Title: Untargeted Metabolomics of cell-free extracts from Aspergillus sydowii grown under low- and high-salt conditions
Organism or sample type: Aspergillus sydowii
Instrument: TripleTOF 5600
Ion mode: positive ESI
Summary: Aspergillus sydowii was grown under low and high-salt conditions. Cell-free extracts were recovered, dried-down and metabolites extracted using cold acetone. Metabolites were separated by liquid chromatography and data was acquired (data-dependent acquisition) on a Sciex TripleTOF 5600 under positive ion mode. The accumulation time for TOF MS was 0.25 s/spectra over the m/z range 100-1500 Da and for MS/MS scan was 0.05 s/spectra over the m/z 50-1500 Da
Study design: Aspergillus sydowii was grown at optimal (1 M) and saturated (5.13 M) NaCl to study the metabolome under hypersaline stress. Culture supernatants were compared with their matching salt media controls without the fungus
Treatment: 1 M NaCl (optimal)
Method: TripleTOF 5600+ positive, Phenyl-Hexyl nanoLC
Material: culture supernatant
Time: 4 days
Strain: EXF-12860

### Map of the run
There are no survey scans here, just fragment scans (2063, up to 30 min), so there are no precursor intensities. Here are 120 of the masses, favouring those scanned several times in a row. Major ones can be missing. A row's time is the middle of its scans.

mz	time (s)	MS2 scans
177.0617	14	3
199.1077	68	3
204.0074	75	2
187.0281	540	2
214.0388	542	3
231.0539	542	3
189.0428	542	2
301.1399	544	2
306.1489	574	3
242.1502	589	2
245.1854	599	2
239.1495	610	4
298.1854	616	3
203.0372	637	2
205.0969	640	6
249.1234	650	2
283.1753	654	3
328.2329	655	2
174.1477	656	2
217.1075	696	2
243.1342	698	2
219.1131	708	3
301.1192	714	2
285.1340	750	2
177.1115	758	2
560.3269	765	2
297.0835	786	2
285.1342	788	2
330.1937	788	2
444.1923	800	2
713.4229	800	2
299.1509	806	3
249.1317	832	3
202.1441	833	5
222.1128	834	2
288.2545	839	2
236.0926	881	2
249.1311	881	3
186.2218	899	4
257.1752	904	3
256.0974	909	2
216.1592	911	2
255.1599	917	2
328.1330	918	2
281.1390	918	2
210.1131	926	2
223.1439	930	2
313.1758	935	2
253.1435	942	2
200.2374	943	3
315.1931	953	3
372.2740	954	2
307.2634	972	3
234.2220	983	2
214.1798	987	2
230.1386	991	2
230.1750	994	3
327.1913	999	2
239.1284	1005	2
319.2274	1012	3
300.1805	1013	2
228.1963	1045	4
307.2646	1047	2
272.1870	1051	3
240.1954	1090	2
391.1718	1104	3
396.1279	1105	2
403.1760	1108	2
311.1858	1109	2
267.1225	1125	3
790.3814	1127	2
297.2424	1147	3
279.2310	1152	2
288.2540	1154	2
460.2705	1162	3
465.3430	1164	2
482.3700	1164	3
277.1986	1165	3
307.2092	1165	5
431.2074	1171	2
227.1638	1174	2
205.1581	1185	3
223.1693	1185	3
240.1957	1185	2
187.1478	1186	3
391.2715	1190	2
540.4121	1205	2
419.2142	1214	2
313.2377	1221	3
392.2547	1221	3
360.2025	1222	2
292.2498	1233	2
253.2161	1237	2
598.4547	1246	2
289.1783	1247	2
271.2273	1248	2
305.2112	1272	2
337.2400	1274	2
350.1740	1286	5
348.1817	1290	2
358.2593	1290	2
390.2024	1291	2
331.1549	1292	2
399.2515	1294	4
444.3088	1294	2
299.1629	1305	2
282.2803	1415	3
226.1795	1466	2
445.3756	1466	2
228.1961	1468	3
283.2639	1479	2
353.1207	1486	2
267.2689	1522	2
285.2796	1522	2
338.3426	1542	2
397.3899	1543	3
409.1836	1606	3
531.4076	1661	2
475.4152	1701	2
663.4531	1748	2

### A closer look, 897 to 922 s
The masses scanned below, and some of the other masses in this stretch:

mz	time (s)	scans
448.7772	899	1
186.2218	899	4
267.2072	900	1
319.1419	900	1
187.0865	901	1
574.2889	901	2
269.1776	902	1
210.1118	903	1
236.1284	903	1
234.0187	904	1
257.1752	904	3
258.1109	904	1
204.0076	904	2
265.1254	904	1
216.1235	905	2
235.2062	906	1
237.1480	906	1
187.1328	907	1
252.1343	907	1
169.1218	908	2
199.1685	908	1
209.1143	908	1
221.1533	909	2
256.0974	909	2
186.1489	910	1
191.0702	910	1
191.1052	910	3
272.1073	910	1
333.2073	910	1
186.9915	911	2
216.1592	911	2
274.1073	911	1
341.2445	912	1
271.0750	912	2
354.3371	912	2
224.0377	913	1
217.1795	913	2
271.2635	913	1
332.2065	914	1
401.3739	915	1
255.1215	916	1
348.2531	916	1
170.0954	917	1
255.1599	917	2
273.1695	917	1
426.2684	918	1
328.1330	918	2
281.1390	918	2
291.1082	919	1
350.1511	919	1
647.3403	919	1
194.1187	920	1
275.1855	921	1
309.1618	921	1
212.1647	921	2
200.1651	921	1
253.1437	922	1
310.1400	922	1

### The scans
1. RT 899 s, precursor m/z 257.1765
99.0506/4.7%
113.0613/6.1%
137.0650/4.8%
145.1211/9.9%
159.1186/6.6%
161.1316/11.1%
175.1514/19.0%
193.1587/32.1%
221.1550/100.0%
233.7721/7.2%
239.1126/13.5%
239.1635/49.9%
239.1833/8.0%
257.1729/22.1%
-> Tentative composition C14H25O4+. This scan alone may not settle the call. Confidence 0.73.
Fragment ions:
257.1729 = precursor
239.1635 = C14H23O3+ (H2O lost)
221.1550 = C14H21O2+ (2 H2O lost)
193.1587 = C13H21O+ (CH2O2 + H2O lost)
161.1316 = C12H17+

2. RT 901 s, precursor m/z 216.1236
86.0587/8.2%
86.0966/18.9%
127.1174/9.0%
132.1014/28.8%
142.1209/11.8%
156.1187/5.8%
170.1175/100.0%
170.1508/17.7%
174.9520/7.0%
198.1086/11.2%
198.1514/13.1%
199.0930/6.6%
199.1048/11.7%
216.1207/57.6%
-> Losses from the precursor: CH2O2 to 170.1175. Candidate ion formulas, none certain: C10H18NO4+ 0.70. If right, neutral C10H17NO4, [M+H]+. Assuming C10H18NO4+: peaks explained: 170.1175 C9H16NO2+, 132.1014 C6H14NO2+, 86.0966 C5H12N+.

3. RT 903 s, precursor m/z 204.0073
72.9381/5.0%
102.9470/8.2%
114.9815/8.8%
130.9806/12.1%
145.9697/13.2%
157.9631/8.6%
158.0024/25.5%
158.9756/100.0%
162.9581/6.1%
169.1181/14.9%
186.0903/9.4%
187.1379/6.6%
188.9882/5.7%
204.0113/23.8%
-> Likely inorganic or metal-containing ion. Confidence 0.80.

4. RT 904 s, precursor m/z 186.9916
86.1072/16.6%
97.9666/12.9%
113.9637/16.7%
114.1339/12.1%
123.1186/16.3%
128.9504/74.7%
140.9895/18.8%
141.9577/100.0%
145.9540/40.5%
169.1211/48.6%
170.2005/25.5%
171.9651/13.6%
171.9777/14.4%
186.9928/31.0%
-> Likely inorganic or metal-containing ion. This scan alone may not settle the call. Confidence 0.78.

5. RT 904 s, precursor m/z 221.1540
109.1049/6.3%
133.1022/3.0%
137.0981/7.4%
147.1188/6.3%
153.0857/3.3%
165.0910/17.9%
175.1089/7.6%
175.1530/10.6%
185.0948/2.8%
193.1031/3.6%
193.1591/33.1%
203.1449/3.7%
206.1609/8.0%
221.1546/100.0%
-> Likely formula C14H20O2 ([M+H]+, ion C14H21O2+). This scan alone may not settle the call. Confidence 0.81.
Fragment ions:
221.1546 = precursor
203.1449 = C14H19O+ (H2O lost)
193.1591 = C13H21O+ (CO lost)
165.0910 = C10H13O2+ (C4H8 lost)
133.1022 = C10H13+ (C4H8O2 lost)
Possible structures for C14H20O2 [M+H]+ (probability):
2,6-Di-tert-butyl-1,4-benzoquinone, CC(C)(C)C1=CC(=O)C=C(C(C)(C)C)C1=O 0.24
3,5-Di-tert-butyl-o-benzoquinone, CC(C)(C)C1=CC(=O)C(=O)C(C(C)(C)C)=C1 0.08
CC(C)(C)C1=CC(=O)C(C(C)(C)C)=CC1=O 0.05
other 0.63

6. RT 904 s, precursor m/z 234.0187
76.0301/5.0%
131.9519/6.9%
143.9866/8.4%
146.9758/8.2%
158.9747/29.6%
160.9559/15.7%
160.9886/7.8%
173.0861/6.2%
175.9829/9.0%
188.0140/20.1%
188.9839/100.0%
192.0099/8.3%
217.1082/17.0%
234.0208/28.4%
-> Likely inorganic or metal-containing ion. Confidence 0.80.

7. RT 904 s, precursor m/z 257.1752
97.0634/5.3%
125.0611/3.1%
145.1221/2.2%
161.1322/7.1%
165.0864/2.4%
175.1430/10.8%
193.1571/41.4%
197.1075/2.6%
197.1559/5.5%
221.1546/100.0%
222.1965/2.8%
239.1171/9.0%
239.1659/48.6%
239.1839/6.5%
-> Tentative composition C14H25O4+. This ion alone may not settle the call. Confidence 0.86.
Fragment ions:
239.1659 = C14H23O3+ (H2O lost)
221.1546 = C14H21O2+ (2 H2O lost)
161.1322 = C12H17+

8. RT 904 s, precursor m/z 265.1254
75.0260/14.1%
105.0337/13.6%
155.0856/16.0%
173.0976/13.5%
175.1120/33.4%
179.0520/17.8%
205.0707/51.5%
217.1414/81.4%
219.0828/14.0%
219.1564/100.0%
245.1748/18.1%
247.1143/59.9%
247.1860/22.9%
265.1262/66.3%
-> Losses from the precursor: H2O to 247.1143, C2H6O to 219.0828.

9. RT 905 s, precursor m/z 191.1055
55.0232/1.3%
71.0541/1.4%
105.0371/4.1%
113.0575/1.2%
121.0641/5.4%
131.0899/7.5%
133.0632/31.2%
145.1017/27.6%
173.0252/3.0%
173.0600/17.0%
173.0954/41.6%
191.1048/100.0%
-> Likely formula C10H16O2 ([M+Na]+, ion C10H16NaO2+). This ion alone may not settle the call. Confidence 0.82.
Fragment ions:
191.1048 = precursor
173.0954 = C10H14NaO+ (H2O lost)
133.0632 = C7H10NaO+ (C3H6O lost)
121.0641 = C8H9O+

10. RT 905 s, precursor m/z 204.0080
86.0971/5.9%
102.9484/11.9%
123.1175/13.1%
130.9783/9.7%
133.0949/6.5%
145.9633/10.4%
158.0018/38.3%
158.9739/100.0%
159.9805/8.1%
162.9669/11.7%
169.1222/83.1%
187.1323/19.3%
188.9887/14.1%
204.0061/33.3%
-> Likely inorganic or metal-containing ion. Confidence 0.80.

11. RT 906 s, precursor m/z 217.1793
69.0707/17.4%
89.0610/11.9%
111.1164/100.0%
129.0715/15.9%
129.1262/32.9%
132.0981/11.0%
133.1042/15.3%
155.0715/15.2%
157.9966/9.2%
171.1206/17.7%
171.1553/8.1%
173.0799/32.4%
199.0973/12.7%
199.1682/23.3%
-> Likely formula C12H24O3 ([M+H]+, ion C12H25O3+).

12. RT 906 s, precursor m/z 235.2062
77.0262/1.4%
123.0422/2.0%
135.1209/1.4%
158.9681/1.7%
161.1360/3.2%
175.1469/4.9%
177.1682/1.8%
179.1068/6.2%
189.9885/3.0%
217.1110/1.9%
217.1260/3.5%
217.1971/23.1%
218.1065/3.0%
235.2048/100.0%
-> Tentative composition C16H27O+.

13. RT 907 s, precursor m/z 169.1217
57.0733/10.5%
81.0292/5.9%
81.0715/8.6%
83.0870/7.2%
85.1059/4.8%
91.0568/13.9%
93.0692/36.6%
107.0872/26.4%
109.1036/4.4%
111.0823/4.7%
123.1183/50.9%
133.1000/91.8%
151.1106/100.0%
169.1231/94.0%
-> Composition C10H17O2+; not identified further. This scan alone may not settle the call.

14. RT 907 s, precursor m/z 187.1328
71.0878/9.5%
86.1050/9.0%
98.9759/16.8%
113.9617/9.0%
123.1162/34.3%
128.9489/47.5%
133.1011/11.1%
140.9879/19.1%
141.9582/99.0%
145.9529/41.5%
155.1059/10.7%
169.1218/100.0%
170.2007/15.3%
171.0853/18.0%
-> Likely formula C10H18O3 ([M+H]+, ion C10H19O3+).

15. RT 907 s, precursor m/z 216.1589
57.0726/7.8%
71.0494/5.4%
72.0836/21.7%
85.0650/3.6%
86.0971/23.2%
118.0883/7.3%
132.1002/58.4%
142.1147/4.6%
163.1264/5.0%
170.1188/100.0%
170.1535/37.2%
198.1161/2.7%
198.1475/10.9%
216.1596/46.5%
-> Likely formula C11H21NO3 ([M+H]+, ion C11H22NO3+). This scan alone may not settle the call. Confidence 0.87.
Fragment ions:
216.1596 = precursor
198.1475 = C11H20NO2+ (H2O lost)
170.1535 = C10H20NO+ (CH2O2 lost)
170.1188 = C9H16NO2+ (C2H6O lost)
86.0971 = C5H12N+
71.0494 = C4H7O+

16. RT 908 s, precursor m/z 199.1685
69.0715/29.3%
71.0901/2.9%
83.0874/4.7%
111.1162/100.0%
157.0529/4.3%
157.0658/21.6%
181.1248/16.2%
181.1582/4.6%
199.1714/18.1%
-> Likely formula C12H22O2 ([M+H]+, ion C12H23O2+). This scan alone may not settle the call. Confidence 0.71.
Fragment ions:
199.1714 = precursor
181.1582 = C12H21O+ (H2O lost)
111.1162 = C8H15+ (C4H8O2 lost)
Possible structures (probability):
1-Octen-3-yl butyrate, C=CC(CCCCC)OC(=O)CCC as [M+H]+ 0.11
CC(C)C(=O)OCC(C)(C)C(O)C(C)C as [M+H-H2O]+ 0.03
other 0.86

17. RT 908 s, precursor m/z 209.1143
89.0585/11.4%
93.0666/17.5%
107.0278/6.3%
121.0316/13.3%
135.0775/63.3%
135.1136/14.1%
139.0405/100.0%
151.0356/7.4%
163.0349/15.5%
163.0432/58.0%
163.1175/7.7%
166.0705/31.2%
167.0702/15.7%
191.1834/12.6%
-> Losses from the precursor: C2H2O3 to 135.1136. Small ions: 89.0585 C4H9O2+.

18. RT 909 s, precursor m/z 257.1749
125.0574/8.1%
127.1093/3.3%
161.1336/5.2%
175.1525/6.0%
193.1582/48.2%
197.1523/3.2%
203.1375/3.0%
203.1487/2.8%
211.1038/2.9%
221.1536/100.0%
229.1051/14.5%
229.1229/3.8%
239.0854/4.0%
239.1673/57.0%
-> Tentative composition C14H25O4+. This ion alone may not settle the call. Confidence 0.86.
Fragment ions:
221.1536 = C14H21O2+ (2 H2O lost)
193.1582 = C13H21O+ (CH2O2 + H2O lost)
161.1336 = C12H17+

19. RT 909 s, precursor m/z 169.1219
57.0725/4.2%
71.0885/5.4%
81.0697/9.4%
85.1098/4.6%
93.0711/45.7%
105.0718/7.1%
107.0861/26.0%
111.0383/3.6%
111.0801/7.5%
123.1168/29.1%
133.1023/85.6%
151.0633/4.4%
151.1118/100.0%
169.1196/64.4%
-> Elutes with scan 14, and the two masses fit one molecule, C10H18O3, as [M+H]+ there and [M+H-H2O]+ here. Without that clue: Losses from the precursor: H2O to 151.1118, CH2O2 to 123.1168. Candidate ion formulas, none certain: C10H17O2+ 0.94. Assuming C10H17O2+: fragment formulas: 151.1118 C10H15O+, 133.1023 C10H13+, 123.1168 C9H15+, 111.0801 C7H11O+, 107.0861 C8H11+, 93.0711 C7H9+, 81.0697 C6H9+.

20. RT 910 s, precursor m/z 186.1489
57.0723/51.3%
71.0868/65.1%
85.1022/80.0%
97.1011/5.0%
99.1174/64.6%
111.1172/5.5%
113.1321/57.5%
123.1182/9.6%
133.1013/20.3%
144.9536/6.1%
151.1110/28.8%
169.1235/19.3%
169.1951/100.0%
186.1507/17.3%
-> Composition C10H20NO2+; not identified further. Confidence 0.97.
Fragment ions:
186.1507 = precursor
169.1235 = C10H17O2+ (NH3 lost)
151.1110 = C10H15O+ (H2O + NH3 lost)
133.1013 = C10H13+ (2 H2O + NH3 lost)
123.1182 = C9H15+ (CH5NO2 lost)
113.1321 = C8H17+ (C2H3NO2 lost)
111.1172 = C8H15+ (C2H5NO2 lost)
99.1174 = C7H15+ (C3H5NO2 lost)
97.1011 = C7H13+ (C3H7NO2 lost)
85.1022 = C6H13+
71.0868 = C5H11+

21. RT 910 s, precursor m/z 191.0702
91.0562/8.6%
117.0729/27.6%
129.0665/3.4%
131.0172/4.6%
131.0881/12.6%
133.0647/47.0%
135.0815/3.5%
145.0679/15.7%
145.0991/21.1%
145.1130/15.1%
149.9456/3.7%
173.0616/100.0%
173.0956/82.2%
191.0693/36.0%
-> Tentative composition C11H11O3+. This ion alone may not settle the call.

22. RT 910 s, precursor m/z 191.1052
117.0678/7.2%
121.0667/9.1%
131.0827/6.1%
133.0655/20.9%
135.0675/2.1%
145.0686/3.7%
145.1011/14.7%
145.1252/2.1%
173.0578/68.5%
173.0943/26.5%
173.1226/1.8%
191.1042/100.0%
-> Tentative composition C10H16NaO2+. This ion alone may not settle the call.

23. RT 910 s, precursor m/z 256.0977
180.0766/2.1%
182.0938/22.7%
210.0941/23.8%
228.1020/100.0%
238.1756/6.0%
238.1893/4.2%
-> Likely formula C15H13NO3 ([M+H]+, ion C15H14NO3+). Confidence 0.79.
Fragment ions:
228.1020 = C14H14NO2+ (CO lost)
Possible structures for C15H13NO3 [M+H]+ (probability):
O=Cc1ccc2n1C(Cc1ccccc1)C(=O)OC2 0.31
other 0.69

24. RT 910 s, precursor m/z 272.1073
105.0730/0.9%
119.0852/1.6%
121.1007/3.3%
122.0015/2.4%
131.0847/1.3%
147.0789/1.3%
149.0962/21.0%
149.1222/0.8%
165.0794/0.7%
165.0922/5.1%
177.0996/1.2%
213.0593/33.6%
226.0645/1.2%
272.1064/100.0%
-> Candidate ion formulas, none certain: C11H18N3O3S+ 0.14.

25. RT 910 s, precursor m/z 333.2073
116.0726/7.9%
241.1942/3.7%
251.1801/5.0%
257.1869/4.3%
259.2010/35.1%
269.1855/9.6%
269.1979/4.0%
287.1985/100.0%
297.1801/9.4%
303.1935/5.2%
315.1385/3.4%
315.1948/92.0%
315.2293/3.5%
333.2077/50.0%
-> Composition C20H29O4+; not identified further. This scan alone may not settle the call.

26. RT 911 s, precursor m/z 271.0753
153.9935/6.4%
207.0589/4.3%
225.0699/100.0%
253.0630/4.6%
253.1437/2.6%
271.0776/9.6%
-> Likely formula C11H14N2O4S ([M+H]+, ion C11H15N2O4S+). Confidence 0.97.
Fragment ions:
271.0776 = precursor
253.0630 = C11H13N2O3S+ (H2O lost)
225.0699 = C10H13N2O2S+ (CH2O2 lost)
207.0589 = C10H11N2OS+ (CH2O2 + H2O lost)
Possible structures for C11H14N2O4S [M+H]+ (probability):
3-methyl-2-[(2-nitrophenyl)sulfanylamino]butanoic acid, CC(C)C(NSc1ccccc1[N+](=O)[O-])C(=O)O 0.14
CC(C)C(NC(=O)c1cc(C(N)=O)cs1)C(=O)O 0.07
other 0.79

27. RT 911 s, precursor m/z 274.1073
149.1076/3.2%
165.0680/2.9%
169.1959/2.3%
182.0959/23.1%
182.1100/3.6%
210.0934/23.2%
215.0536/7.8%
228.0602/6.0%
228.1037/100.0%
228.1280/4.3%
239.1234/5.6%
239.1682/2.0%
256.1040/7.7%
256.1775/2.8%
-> Likely formula C15H15NO4 ([M+H]+, ion C15H16NO4+). Confidence 0.90.
Fragment ions:
228.1037 = C14H14NO2+ (CH2O2 lost)
210.0934 = C14H12NO+ (CH2O2 + H2O lost)
182.0959 = C13H12N+ (C2H4O4 lost)

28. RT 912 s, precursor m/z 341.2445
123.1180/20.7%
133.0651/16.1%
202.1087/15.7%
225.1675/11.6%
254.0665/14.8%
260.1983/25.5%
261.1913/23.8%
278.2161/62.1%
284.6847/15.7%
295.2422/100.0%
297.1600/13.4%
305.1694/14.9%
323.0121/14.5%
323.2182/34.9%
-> Small ions: 123.1180 C9H15+.

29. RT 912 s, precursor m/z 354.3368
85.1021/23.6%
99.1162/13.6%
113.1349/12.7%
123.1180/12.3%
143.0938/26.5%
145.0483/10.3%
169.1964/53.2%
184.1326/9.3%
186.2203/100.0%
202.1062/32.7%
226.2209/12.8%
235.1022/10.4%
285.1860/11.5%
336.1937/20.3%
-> Composition C22H44NO2+; not identified further.

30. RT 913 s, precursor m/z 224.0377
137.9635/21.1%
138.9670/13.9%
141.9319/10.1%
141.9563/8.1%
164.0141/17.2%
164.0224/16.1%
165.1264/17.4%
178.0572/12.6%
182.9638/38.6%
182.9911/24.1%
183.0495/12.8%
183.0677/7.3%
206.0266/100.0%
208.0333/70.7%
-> Tentative composition C10H10NO3S+. The call may need more than this one scan.

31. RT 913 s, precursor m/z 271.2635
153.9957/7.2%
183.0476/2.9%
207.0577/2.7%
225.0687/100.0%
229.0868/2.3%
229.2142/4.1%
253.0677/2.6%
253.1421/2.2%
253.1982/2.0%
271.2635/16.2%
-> Tentative composition C17H35O2+. Some main peaks are unassigned, so the spectrum may be mixed.

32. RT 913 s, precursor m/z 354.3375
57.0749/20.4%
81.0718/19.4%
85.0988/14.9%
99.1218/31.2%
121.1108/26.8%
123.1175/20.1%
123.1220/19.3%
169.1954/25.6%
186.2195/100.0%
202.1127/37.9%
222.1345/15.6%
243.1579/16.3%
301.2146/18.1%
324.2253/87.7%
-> Tentative composition C22H44NO2+. Some main peaks are unassigned, so the spectrum may be mixed.

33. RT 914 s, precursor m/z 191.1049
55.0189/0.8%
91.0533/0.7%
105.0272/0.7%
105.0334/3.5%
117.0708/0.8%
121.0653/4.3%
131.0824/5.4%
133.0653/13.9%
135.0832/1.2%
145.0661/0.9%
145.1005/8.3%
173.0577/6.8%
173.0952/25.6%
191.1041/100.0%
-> Losses from the precursor: H2O to 173.0952, CH2O2 to 145.1005.

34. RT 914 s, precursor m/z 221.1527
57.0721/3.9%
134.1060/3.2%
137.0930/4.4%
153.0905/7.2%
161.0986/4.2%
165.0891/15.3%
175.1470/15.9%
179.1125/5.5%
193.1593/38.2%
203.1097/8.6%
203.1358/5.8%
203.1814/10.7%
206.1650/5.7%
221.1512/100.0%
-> Losses from the precursor: CH2O2 to 175.1470, C4H8 to 165.0891, C5H8 to 153.0905.

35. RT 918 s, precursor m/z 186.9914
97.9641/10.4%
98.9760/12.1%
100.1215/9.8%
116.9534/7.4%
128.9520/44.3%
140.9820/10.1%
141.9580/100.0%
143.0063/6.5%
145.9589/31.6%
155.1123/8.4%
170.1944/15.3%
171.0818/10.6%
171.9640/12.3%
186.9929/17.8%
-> Likely inorganic or metal-containing ion. Confidence 0.80.

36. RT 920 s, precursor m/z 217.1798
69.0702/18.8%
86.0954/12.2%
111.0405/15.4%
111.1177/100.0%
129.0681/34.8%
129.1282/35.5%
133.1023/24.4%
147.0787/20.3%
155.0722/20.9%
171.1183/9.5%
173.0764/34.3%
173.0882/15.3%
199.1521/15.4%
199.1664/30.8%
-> Small ions: 111.1177 C8H15+, 69.0702 C5H9+.

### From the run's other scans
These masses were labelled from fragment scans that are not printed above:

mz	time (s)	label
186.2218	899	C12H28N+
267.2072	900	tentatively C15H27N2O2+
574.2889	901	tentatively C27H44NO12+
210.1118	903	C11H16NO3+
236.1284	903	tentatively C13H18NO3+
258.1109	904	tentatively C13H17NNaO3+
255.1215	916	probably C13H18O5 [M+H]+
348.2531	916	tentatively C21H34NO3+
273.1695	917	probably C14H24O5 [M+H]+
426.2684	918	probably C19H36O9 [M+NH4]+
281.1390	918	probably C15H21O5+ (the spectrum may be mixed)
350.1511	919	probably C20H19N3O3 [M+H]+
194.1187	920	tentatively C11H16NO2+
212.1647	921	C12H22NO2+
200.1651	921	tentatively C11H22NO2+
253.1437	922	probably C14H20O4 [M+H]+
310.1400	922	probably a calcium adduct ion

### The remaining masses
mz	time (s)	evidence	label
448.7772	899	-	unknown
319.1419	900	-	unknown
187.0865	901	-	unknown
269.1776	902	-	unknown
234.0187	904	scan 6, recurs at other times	probably an inorganic or metal-containing ion (perhaps background, or a peak's tail)
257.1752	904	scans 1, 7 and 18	tentatively C14H25O4+
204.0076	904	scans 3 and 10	probably an inorganic or metal-containing ion
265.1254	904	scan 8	unknown
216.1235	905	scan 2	unknown
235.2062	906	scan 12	tentatively C16H27O+
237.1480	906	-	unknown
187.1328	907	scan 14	probably C10H18O3 [M+H]+
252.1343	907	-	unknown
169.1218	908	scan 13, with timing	probably [M+H-H2O]+ of the molecule that gives 187.1328 (C10H18O3)
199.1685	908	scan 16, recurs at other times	probably C12H22O2 [M+H]+ (perhaps background, or a peak's tail)
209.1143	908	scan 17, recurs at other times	unknown (perhaps background, or a peak's tail)
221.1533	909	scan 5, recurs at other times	probably C14H20O2 [M+H]+ (perhaps background, or a peak's tail)
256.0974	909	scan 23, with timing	probably [M+H-H2O]+ of the molecule that gives 274.1073 (C15H15NO4)
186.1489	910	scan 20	C10H20NO2+
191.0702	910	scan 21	tentatively C11H11O3+
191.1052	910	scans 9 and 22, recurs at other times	probably C10H16O2 [M+Na]+ (perhaps background, or a peak's tail)
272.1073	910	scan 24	unknown
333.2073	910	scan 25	probably C20H29O4+
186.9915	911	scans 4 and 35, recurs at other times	probably an inorganic or metal-containing ion (perhaps background, or a peak's tail)
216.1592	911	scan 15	probably C11H21NO3 [M+H]+
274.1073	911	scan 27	probably C15H15NO4 [M+H]+
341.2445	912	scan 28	unknown
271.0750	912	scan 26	probably C11H14N2O4S [M+H]+
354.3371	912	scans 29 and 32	probably C22H44NO2+
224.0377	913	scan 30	tentatively C10H10NO3S+
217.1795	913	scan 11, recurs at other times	probably C12H24O3 [M+H]+ (perhaps background, or a peak's tail)
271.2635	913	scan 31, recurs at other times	tentatively C17H35O2+ (the spectrum may be mixed) (perhaps background, or a peak's tail)
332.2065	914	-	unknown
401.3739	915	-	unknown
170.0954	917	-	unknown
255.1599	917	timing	probably [M+H-H2O]+ of the molecule that gives 273.1695 (C14H24O5)
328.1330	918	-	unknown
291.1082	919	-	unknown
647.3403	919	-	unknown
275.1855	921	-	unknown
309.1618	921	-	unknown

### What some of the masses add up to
- At 907 s, 2 masses probably come from one molecule, C10H18O3: 187.1328 [M+H]+ and 169.1218 [M+H-H2O]+.
- At 911 s, 2 masses probably come from one molecule, C15H15NO4: 274.1073 [M+H]+ and 256.0974 [M+H-H2O]+.
- At 917 s, 2 masses probably come from one molecule, C14H24O5: 273.1695 [M+H]+ and 255.1599 [M+H-H2O]+.